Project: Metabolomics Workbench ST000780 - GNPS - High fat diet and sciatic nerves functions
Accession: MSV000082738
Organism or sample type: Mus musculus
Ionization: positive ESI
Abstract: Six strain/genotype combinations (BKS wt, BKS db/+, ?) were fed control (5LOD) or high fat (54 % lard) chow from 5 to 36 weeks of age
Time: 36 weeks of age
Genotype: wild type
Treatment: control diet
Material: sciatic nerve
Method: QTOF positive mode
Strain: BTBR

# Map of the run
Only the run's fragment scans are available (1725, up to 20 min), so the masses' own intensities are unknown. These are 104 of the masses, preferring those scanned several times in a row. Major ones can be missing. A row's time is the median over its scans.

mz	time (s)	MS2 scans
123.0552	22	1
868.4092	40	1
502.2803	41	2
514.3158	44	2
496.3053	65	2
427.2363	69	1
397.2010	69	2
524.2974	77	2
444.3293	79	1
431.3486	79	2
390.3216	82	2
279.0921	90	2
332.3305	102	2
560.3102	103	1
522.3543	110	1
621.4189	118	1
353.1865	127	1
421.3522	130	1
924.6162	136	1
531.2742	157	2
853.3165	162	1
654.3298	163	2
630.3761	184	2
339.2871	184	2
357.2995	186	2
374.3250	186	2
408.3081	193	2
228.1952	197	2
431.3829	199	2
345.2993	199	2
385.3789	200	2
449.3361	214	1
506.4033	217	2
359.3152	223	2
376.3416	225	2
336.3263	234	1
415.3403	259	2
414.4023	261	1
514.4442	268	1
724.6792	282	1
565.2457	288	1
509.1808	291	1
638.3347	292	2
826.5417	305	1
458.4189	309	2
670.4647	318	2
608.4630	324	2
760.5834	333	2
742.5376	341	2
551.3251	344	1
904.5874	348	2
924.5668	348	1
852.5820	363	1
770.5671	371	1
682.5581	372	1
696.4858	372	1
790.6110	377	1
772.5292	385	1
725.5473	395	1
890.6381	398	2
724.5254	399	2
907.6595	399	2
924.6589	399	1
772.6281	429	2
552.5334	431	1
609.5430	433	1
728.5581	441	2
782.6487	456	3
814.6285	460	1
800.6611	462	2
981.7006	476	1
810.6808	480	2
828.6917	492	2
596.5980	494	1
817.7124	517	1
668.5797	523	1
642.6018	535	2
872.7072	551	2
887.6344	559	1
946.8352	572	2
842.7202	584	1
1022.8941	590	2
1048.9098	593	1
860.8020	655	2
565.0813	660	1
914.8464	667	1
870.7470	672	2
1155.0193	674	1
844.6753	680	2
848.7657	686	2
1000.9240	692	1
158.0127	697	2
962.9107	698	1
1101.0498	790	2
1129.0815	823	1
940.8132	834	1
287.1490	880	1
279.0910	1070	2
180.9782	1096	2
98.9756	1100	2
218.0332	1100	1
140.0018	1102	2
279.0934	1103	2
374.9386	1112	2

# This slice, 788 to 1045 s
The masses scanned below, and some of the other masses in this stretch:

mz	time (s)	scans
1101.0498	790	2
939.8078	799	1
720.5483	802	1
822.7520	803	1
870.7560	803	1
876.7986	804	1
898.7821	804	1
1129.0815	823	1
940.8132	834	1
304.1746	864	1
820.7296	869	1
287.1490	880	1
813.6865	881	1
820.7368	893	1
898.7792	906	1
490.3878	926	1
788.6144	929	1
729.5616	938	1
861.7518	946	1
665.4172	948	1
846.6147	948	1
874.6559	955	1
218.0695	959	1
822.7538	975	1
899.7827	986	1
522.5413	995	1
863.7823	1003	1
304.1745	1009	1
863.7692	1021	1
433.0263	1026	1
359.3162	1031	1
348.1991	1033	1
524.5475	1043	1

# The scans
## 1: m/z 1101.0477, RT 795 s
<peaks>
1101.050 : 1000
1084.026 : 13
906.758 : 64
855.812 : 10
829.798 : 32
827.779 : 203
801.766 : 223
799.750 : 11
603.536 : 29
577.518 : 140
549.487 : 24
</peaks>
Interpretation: Tentative composition C71H138NO6+.
Peak assignments:
- 1101.050: precursor
- 1084.026: C71H135O6+ (NH3 lost)
- 855.812: C57H107O4+
- 829.798: C55H105O4+
- 827.779: C55H103O4+
- 801.766: C53H101O4+
- 799.750: C53H99O4+

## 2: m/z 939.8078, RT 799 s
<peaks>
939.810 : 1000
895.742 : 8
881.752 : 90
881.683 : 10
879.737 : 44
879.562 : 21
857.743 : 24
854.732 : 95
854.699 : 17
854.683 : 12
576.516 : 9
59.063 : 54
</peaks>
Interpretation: Composition C59H107N2O6+; not identified further. Another ion of the same compound would help confirm this. Estimated probability 0.95.
Peak assignments:
- 939.810: precursor
- 895.742: C56H99N2O6+ (C3H8 lost)
- 881.752: C57H101O6+ (C2H6N2 lost)
- 879.737: C57H99O6+ (C2H8N2 lost)
- 854.732: C58H96NO3+

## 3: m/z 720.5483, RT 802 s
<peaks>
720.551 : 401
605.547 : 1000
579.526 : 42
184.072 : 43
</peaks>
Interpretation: Composition C39H79NO8P+; not identified further. Estimated probability 0.99.
Peak assignments:
- 720.551: precursor
- 184.072: C5H15NO4P+

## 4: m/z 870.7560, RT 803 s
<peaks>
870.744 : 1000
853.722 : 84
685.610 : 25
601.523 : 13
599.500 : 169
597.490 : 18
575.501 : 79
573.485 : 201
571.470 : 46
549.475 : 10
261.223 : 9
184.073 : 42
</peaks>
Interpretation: Lipid: TG 52:5 (C55H96O6, [M+NH4]+).
Peak assignments:
- 853.722: C55H97O6+ (NH3 lost)
- 685.610: C45H81O4+ (C10H19NO2 lost)
- 601.523: C39H69O4+
- 599.500: C39H67O4+
- 597.490: C39H65O4+
- 575.501: C37H67O4+
- 573.485: C37H65O4+
- 571.470: C37H63O4+
- 261.223: C18H29O+

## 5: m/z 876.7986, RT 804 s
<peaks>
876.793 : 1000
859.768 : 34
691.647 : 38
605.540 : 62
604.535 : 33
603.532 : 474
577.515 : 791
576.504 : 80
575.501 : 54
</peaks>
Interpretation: triacylglycerol; TG 52:2; C55H102O6; [M+NH4]+. Sum composition; the individual chains are not resolved.
Peak assignments:
- 876.793: precursor
- 859.768: C55H103O6+ (NH3 lost)
- 603.532: C39H71O4+
- 577.515: C37H69O4+
- 575.501: C37H67O4+

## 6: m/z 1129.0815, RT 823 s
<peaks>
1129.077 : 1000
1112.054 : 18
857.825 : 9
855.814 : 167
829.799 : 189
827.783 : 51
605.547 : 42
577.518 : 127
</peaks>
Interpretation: Ion C73H142NO6+, likely [M+NH4]+ of C73H138O6; structure open. Estimated probability 0.99. Likely class: Glycerolipids.
Peak assignments:
- 1129.077: precursor
- 1112.054: C73H139O6+ (NH3 lost)
- 857.825: C57H109O4+
- 855.814: C57H107O4+
- 829.799: C55H105O4+
- 827.783: C55H103O4+

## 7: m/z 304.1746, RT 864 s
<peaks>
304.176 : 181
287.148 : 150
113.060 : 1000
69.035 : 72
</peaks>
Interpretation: Ion C14H26NO6+, likely [M+NH4]+ of C14H22O6; structure open. Estimated probability 0.97.
Chance of each structure for C14H22O6 [M+NH4]+:
- C=C(C)C(=O)OCCOCCOCCOC(=O)C(=C)C 0.55
- other 0.45
Peak assignments:
- 304.176: precursor
- 287.148: C14H23O6+ (NH3 lost)
- 113.060: C6H9O2+ (C8H17NO4 lost)

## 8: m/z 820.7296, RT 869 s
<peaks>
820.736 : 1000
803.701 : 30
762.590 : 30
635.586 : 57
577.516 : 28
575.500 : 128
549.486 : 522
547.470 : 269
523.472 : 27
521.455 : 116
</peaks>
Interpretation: Ion C51H98NO6+, likely [M+NH4]+ of C51H94O6; structure open. Estimated probability 0.95.
Peak assignments:
- 820.736: precursor
- 577.516: C37H69O4+
- 575.500: C37H67O4+
- 549.486: C35H65O4+
- 547.470: C35H63O4+
- 523.472: C33H63O4+
- 521.455: C33H61O4+

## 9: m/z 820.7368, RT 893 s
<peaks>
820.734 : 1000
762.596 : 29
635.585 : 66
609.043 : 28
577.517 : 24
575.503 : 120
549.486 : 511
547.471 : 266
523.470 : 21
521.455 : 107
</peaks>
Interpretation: [M+NH4]+ of TG 48:2, C51H94O6 (rule-based lipid annotation).
Peak assignments:
- 820.734: precursor
- 577.517: C37H69O4+
- 575.503: C37H67O4+
- 549.486: C35H65O4+
- 547.471: C35H63O4+
- 523.470: C33H63O4+
- 521.455: C33H61O4+

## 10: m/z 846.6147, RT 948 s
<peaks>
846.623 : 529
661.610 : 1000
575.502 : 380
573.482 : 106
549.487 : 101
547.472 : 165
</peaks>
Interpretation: phosphatidylserine; PS 40:1; C46H88NO10P; [M+H]+.
Peak assignments:
- 846.623: precursor
- 575.502: C37H67O4+
- 549.487: C35H65O4+
- 547.472: C35H63O4+

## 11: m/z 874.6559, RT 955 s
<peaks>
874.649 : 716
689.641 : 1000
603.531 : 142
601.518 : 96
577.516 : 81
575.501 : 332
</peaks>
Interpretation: Composition C48H93NO10P+; not identified further. Estimated probability 0.98. Likely class: Glycerophospholipids.
Peak assignments:
- 874.649: precursor
- 601.518: C39H69O4+
- 575.501: C37H67O4+

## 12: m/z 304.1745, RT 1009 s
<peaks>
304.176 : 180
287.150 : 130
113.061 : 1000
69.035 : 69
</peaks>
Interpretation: Ion C14H26NO6+, likely [M+NH4]+ of C14H22O6; structure open. Estimated probability 0.97.
Chance of each structure for C14H22O6 [M+NH4]+:
- C=C(C)C(=O)OCCOCCOCCOC(=O)C(=C)C 0.55
- other 0.45
Peak assignments:
- 304.176: precursor
- 287.150: C14H23O6+ (NH3 lost)
- 113.061: C6H9O2+ (C8H17NO4 lost)

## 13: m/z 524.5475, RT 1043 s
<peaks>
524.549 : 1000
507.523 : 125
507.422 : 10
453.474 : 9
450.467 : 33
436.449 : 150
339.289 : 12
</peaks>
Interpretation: Level 4: C33H69N3O | [M+H]+.
Peak assignments:
- 524.549: precursor
- 507.523: C33H67N2O+ (NH3 lost)
- 453.474: C29H61N2O+ (C4H9N lost)
- 450.467: C30H60NO+ (C3H10N2 lost)
- 436.449: C29H58NO+ (C4H12N2 lost)

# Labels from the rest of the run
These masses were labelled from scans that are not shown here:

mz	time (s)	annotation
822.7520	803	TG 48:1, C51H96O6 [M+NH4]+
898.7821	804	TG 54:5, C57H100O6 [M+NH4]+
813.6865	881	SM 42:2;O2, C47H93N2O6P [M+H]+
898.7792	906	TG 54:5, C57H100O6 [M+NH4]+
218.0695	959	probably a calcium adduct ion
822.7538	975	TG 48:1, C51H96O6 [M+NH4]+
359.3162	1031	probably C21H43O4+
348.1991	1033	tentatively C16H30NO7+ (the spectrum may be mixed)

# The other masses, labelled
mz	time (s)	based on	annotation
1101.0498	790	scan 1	tentatively C71H138NO6+
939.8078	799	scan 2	probably C59H107N2O6+
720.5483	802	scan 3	C39H79NO8P+
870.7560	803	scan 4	TG 52:5, C55H96O6 [M+NH4]+
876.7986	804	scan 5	TG 52:2, C55H102O6 [M+NH4]+
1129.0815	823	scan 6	probably C73H138O6 [M+NH4]+
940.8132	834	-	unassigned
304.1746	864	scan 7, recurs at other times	probably C14H22O6 [M+NH4]+ (perhaps background, or a peak's tail)
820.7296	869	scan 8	probably C51H94O6 [M+NH4]+
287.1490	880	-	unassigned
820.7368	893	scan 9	TG 48:2, C51H94O6 [M+NH4]+
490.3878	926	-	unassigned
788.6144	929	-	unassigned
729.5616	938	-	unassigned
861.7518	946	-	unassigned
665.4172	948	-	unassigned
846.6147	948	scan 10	PS 40:1, C46H88NO10P [M+H]+
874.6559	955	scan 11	C48H93NO10P+
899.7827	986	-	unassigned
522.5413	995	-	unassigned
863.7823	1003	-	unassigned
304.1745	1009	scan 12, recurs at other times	probably C14H22O6 [M+NH4]+ (perhaps background, or a peak's tail)
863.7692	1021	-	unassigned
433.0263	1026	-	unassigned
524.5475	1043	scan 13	probably C33H69N3O [M+H]+